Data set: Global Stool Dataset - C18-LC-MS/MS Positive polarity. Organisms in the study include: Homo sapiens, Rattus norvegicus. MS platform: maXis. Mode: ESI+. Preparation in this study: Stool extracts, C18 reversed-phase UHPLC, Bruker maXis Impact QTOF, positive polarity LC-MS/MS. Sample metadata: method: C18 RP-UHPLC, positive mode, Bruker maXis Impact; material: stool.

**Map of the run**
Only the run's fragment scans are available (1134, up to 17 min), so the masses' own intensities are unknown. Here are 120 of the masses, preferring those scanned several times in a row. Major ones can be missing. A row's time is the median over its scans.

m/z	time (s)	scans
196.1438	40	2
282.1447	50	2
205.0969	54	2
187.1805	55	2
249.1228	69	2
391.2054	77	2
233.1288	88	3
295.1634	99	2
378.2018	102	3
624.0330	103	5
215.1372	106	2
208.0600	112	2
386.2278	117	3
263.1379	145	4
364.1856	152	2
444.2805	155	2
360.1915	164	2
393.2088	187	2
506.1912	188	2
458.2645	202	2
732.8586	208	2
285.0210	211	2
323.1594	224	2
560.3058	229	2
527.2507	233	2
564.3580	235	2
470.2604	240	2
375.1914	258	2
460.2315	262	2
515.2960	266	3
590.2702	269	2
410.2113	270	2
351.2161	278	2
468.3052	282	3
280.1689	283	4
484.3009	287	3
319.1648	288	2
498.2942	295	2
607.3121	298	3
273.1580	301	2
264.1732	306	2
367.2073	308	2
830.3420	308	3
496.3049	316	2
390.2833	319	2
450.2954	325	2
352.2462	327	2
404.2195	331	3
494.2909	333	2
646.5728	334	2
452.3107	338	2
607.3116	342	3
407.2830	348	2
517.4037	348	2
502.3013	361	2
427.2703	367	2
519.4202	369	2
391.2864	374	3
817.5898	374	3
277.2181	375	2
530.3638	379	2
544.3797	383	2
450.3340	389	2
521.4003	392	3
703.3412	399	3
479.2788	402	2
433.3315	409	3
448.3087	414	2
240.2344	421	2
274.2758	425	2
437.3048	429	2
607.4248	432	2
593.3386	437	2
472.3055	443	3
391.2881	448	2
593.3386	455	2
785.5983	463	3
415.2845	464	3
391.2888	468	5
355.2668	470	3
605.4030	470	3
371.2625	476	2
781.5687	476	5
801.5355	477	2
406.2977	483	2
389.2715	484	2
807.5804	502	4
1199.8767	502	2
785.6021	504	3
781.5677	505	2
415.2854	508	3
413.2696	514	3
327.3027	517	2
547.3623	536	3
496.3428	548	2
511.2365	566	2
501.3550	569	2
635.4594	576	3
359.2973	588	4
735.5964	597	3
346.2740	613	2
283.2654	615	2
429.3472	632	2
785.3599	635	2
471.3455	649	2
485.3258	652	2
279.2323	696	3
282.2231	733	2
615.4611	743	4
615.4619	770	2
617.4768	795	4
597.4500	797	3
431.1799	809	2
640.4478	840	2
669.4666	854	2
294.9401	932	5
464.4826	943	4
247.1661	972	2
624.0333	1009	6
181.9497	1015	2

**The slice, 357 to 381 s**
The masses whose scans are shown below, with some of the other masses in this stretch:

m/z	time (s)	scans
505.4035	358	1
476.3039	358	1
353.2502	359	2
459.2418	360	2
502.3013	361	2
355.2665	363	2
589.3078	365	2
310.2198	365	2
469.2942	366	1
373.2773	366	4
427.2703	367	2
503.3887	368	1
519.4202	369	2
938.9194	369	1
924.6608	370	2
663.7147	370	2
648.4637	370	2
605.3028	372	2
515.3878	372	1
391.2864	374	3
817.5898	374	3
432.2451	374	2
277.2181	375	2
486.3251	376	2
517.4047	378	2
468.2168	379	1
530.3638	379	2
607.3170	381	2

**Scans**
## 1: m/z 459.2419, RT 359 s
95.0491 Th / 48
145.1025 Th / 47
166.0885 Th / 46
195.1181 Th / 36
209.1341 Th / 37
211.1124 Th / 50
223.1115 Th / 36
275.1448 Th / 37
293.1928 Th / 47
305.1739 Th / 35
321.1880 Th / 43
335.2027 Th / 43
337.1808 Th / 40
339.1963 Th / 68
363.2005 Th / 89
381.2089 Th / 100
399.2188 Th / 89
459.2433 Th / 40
Tentative composition C26H35O7+. Confidence 0.77.
Chance of each structure for C26H34O7 [M+H]+:
- 0.15 Cinobufaginol, CC(=O)OC1C(c2ccc(=O)oc2)C2(C)CCC3C(CCC4CC(O)CCC43CO)C23OC13
- 0.14 CC(=O)OC1CCC2(C)C(CCC3C2C(O)C(=O)C2(C)C(c4ccc(=O)oc4)CCC32O)C1
- 0.71 none of these
Annotated peaks:
- 95.0491 C6H7O+
- 145.1025 C11H13+
- 195.1181 C15H15+
- 209.1341 C16H17+
- 211.1124 C15H15O+
- 223.1115 C16H15O+
- 293.1928 C21H25O+
- 335.2027 C23H27O2+
- 337.1808 C22H25O3+
- 339.1963 C22H27O3+
- 381.2089 C24H29O4+ loss of C2H6O3
- 399.2188 C24H31O5+ loss of C2H4O2
- 459.2433 C26H35O7+ precursor

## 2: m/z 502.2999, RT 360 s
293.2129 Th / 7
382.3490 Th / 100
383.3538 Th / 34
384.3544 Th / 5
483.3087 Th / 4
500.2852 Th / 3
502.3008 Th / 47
Tentative composition C27H45NNaO4S+. Another ion of the same compound would help confirm this. Much of the strong signal is not assigned to this ion.

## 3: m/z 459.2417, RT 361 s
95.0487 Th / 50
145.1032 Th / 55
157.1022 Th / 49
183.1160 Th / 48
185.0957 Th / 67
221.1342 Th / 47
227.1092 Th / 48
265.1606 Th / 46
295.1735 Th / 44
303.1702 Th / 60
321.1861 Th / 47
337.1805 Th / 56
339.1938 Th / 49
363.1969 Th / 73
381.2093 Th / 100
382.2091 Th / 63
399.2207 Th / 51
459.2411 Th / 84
Tentative composition C26H35O7+.

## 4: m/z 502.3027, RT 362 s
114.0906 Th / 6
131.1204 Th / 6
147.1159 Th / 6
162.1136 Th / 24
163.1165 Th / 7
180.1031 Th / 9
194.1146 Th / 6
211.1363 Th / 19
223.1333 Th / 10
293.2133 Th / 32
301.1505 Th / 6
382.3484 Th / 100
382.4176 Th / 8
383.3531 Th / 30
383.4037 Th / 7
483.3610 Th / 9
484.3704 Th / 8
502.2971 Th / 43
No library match. No formula scored well. Low-mass fragments fit 162.1136 C7H16NO3+.

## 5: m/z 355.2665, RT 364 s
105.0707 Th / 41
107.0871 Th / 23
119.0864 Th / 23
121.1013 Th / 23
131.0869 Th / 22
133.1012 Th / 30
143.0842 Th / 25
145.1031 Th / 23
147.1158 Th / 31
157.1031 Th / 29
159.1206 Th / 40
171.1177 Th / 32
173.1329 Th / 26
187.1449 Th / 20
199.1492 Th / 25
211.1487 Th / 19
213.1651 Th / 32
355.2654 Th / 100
Composition C24H35O2+; not identified further.

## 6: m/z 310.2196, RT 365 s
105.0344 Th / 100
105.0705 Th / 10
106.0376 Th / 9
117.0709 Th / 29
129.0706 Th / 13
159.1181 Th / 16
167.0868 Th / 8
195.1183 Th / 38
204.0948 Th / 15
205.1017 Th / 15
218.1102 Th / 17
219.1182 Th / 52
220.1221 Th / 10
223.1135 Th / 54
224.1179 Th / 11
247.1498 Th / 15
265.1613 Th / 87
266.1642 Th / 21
Composition C21H28NO+; not identified further. Confidence 1.00.
Annotated peaks:
- 105.0344 C7H5O+
- 105.0705 C8H9+
- 117.0709 C9H9+
- 129.0706 C10H9+
- 159.1181 C12H15+
- 167.0868 C13H11+
- 195.1183 C15H15+
- 223.1135 C16H15O+ loss of C5H13N
- 247.1498 C19H19+

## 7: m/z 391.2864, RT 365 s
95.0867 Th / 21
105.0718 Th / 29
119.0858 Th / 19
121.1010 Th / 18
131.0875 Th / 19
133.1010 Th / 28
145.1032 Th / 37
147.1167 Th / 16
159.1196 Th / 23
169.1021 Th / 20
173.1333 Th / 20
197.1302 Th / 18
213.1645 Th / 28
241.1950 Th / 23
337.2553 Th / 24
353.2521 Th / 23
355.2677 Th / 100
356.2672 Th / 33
Composition C24H39O4+; not identified further.

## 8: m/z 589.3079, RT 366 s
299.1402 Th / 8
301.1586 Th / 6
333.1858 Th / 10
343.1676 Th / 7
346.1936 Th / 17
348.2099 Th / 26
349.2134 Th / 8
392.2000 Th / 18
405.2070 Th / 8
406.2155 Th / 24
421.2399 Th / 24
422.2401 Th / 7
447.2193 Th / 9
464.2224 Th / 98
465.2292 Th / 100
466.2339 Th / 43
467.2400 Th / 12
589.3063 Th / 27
Likely formula C33H40N4O6 ([M+H]+, ion C33H41N4O6+). Confidence 0.87. Likely class: Tetrapyrroles and derivatives.
Chance of each structure for C33H40N4O6 [M+H]+:
- 0.13 CC=C1C(=CC2=NC(=Cc3[nH]c(CC4NC(=O)C(CC)=C4C)c(C)c3CCC(=O)O)C(CCC(=O)O)=C2C)NC(=O)C1C (in silico)
- 0.87 none of these
Annotated peaks:
- 299.1402 C17H19N2O3+
- 333.1858 C23H25O2+
- 343.1676 C19H23N2O4+
- 346.1936 C22H24N3O+
- 405.2070 C26H29O4+
- 447.2193 C28H31O5+
- 465.2292 C28H33O6+
- 589.3063 C33H41N4O6+ precursor

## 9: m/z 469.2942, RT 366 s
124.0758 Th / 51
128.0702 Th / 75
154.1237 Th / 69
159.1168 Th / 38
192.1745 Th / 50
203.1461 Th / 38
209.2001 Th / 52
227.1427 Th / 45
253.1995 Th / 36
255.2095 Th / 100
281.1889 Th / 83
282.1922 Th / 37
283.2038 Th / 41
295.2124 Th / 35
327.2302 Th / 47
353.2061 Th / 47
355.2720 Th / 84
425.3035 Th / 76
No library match. No formula scored well. Precursor loses CO2 to 425.3035. Low-mass fragments fit 159.1168 C12H15+, 154.1237 C9H16NO+.

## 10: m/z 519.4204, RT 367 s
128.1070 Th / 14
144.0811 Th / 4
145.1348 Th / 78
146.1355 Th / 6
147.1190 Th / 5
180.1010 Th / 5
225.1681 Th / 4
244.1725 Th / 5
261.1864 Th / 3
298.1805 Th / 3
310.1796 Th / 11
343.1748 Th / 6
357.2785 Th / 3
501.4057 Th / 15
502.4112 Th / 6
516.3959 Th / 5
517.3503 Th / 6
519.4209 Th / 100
Tentative composition C31H55N2O4+. Confidence 0.88. Likely class: Steroids and steroid derivatives.
Chance of each structure for C31H54N2O4 [M+H]+:
- 0.08 CC(=O)NCCCCCNC(=O)CCC(C)C1CCC2C3CCC4CC(O)CCC4(C)C3CC(O)C12C (in silico)
- 0.03 CC(=O)NCCCCCNC1CCC2(C)C(C1)CC(O)C1C2CCC2(C)C(C(C)CCC(=O)O)CCC12
- 0.89 none of these
Annotated peaks:
- 128.1070 C7H14NO+
- 144.0811 C10H10N+
- 145.1348 C7H17N2O+
- 261.1864 C17H25O2+
- 357.2785 C24H37O2+
- 501.4057 C31H53N2O3+ loss of H2O
- 519.4209 C31H55N2O4+ precursor

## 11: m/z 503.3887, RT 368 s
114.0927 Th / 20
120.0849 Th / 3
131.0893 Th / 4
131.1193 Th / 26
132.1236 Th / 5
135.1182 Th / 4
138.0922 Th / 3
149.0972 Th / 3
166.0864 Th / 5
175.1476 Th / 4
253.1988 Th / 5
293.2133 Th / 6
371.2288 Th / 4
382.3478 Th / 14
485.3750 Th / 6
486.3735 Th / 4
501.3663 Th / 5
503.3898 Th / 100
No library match. Candidate ion formulas, none certain: C30H51N2O4+ 0.60. If right, neutral C30H50N2O4, [M+H]+. If C30H51N2O4+: assigned product ions: 485.3750 C30H49N2O3+, 382.3478 C27H44N+, 293.2133 C18H29O3+, 166.0864 C9H12NO2+, 149.0972 C10H13O+, 138.0922 C8H12NO+, 135.1182 C10H15+, 131.1193 C6H15N2O+, 114.0927 C6H12NO+. Precursor loses H2O to 485.3750.

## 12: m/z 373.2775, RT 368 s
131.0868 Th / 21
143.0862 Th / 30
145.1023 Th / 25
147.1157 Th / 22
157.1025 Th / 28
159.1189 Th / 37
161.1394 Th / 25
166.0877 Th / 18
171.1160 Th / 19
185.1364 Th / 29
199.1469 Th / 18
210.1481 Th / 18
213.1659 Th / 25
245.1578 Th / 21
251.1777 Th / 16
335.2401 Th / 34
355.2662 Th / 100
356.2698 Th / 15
Composition C24H37O3+; not identified further. Much of the strong signal is not assigned to this ion.

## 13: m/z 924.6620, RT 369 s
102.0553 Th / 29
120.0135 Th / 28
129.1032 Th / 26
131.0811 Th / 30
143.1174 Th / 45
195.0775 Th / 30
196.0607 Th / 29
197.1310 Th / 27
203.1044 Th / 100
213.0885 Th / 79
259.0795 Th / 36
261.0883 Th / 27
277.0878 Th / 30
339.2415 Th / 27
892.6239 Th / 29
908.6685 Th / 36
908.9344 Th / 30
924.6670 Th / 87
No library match. No formula scored well. Low-mass fragments fit 129.1032 C6H13N2O+, 102.0553 C4H8NO2+.

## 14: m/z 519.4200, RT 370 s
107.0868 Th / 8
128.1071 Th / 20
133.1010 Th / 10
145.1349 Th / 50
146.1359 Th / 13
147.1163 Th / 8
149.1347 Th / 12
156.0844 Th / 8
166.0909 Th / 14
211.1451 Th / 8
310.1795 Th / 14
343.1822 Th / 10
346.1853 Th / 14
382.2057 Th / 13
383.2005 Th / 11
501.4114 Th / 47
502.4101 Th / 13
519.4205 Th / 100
Tentative composition C31H55N2O4+.

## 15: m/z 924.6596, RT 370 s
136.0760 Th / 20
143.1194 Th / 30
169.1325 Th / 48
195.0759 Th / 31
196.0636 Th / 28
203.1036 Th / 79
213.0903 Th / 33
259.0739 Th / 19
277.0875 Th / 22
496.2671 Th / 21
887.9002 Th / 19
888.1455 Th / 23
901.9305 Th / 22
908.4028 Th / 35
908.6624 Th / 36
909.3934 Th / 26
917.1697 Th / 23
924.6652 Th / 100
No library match. No formula scored well. Low-mass fragments fit 143.1194 C7H15N2O+.

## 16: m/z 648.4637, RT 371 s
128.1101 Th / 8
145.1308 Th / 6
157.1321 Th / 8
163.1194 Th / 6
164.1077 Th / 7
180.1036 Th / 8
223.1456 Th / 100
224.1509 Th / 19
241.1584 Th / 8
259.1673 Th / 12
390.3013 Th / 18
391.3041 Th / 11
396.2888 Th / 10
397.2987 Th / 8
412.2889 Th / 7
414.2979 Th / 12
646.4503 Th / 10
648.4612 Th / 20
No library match. No formula scored well. Low-mass fragments fit 164.1077 C10H14NO+.

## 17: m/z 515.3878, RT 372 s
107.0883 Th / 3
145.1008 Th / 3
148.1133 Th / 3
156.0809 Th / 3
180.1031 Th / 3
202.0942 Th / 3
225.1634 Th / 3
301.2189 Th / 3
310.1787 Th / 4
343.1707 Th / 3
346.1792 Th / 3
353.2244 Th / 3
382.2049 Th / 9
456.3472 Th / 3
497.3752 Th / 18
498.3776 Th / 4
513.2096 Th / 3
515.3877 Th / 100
Tentative composition C31H51N2O4+.

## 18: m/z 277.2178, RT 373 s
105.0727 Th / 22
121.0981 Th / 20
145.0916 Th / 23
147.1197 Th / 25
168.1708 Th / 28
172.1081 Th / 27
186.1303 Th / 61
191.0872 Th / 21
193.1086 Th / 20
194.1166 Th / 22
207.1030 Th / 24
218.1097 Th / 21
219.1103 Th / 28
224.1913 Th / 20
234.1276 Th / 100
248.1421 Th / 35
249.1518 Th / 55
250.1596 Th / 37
Tentative composition C18H29O2+. Much of the strong signal is not assigned to this ion.

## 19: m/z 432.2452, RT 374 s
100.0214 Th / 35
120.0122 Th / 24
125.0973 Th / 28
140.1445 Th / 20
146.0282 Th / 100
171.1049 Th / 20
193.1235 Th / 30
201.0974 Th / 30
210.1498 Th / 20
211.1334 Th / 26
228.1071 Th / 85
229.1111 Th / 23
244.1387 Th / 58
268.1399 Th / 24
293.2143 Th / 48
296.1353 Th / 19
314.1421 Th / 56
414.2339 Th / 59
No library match. No formula scored well. Precursor loses H2O to 414.2339. Low-mass fragments fit 140.1445 C9H18N+, 125.0973 C8H13O+.

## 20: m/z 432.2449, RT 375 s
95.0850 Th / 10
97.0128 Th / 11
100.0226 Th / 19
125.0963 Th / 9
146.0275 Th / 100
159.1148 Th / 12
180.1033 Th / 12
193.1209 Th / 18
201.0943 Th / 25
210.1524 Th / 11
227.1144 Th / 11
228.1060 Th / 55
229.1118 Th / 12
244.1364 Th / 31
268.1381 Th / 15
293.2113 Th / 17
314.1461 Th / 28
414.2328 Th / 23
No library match. No formula scored well. Precursor loses H2O to 414.2328. Low-mass fragments fit 95.0850 C7H11+.

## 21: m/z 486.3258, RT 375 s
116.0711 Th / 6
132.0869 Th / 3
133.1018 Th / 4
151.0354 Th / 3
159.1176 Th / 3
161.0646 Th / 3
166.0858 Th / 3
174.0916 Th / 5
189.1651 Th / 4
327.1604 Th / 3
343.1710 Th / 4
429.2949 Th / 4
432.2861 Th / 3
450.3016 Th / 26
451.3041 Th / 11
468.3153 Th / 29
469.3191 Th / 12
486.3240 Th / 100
Tentative composition C29H44NO5+. This scan alone may not settle the call. Confidence 0.78.
Chance of each structure for C29H43NO5 [M+H]+:
- 0.17 CC12CCC3C(CCC4(O)CC(O)CCC34C=NC3CCCCC3)C1(O)CCC2C1=CC(=O)OC1
- 0.83 none of these
Annotated peaks:
- 116.0711 C5H10NO2+
- 133.1018 C10H13+
- 159.1176 C12H15+
- 174.0916 C11H12NO+
- 189.1651 C14H21+
- 327.1604 C20H23O4+
- 450.3016 C29H40NO3+ loss of 2 H2O
- 468.3153 C29H42NO4+ loss of H2O
- 486.3240 C29H44NO5+ precursor

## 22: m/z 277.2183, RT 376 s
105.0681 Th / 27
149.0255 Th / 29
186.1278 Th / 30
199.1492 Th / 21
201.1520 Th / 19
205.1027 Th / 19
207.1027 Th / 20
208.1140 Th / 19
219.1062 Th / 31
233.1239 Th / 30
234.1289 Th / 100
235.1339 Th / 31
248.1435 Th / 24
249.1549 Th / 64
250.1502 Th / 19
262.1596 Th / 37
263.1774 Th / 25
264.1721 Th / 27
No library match. No formula scored well.

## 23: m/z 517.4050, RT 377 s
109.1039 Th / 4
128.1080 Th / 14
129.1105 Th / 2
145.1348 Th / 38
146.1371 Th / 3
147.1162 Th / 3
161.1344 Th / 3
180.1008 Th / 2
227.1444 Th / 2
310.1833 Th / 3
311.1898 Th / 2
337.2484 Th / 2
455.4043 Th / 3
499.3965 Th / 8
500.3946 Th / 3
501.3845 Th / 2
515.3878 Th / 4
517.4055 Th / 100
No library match. Candidate ion formulas, none certain: C31H53N2O4+ 0.50. If right, neutral C31H52N2O4, [M+H]+. If C31H53N2O4+: assigned product ions: 337.2484 C19H33N2O3+, 227.1444 C16H19O+, 145.1348 C7H17N2O+, 128.1080 C7H14NO+.

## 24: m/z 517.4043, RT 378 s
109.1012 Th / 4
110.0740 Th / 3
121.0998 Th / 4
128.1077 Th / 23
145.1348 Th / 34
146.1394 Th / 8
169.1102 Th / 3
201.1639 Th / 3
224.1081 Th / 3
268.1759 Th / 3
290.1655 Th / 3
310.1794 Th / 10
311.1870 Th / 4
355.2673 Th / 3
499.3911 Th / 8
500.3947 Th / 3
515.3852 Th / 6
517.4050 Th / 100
Composition C31H53N2O4+; not identified further. Confidence 0.96.
Chance of each structure:
- 0.05 CC(=O)NCCCCCNC(=O)CCC(C)C1CCC2C3C(O)CC4CC(=O)CCC4(C)C3CCC12C as [M+H]+ (in silico)
- 0.05 CC(=O)NCCCCCNC(=O)CCC(C)C1CCC2C3C(O)C(O)C4CC(O)CCC4(C)C3CCC12C as [M+H-H2O]+ (in silico)
- 0.03 CC(=O)NCCCCCNC(=O)CCC(C)C1CCC2C3CCC4CC(O)CCC4(C)C3CC(=O)C12C as [M+H]+ (in silico)
- 0.87 none of these
Annotated peaks:
- 109.1012 C8H13+
- 128.1077 C7H14NO+
- 145.1348 C7H17N2O+
- 201.1639 C15H21+
- 224.1081 C15H14NO+
- 499.3911 C31H51N2O3+ loss of H2O
- 517.4050 C31H53N2O4+ precursor

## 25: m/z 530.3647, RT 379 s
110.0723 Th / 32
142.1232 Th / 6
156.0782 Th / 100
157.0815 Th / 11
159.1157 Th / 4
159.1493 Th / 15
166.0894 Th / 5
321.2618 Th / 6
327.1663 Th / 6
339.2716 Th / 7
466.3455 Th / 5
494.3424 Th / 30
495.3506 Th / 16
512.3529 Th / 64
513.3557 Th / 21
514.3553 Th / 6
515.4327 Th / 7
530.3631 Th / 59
Likely His-DCA, CC(CCC(=O)NC(Cc1cnc[nH]1)C(=O)O)C1CCC2C3CCC4CC(O)CCC4(C)C3CC(O)C12C or a close isomer (C30H47N3O5, [M+H]+). Confidence 0.72.
Annotated peaks:
- 110.0723 C5H8N3+
- 142.1232 C8H16NO+
- 156.0782 C6H10N3O2+
- 159.1493 C8H19N2O+
- 466.3455 C29H44N3O2+ loss of CH2O2 + H2O
- 494.3424 C30H44N3O3+ loss of 2 H2O
- 512.3529 C30H46N3O4+ loss of H2O
- 530.3631 C30H48N3O5+ precursor

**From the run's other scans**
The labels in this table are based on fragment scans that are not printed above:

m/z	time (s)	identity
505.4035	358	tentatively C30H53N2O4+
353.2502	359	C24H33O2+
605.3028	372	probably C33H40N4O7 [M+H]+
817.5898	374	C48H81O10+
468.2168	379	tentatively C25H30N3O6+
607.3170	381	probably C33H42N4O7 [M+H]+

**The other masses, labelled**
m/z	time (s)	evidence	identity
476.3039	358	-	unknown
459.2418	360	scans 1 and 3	tentatively C26H35O7+
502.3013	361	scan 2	tentatively C27H45NNaO4S+ (the spectrum may be mixed)
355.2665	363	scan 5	probably C24H35O2+
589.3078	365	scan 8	probably C33H40N4O6 [M+H]+
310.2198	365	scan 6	C21H28NO+
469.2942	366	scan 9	unknown
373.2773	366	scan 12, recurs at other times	probably C24H37O3+ (the spectrum may be mixed) (perhaps background, or a peak's tail)
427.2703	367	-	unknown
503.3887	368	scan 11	unknown
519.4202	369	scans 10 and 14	tentatively C31H55N2O4+
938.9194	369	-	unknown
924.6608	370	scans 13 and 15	unknown
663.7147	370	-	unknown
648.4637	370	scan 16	unknown
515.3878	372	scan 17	tentatively C31H51N2O4+
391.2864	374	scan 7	probably C24H39O4+
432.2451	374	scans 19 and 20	unknown
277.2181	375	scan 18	tentatively C18H29O2+ (the spectrum may be mixed)
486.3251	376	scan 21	tentatively C29H44NO5+
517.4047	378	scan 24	C31H53N2O4+
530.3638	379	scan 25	likely His-DCA or an isomer, C30H47N3O5 [M+H]+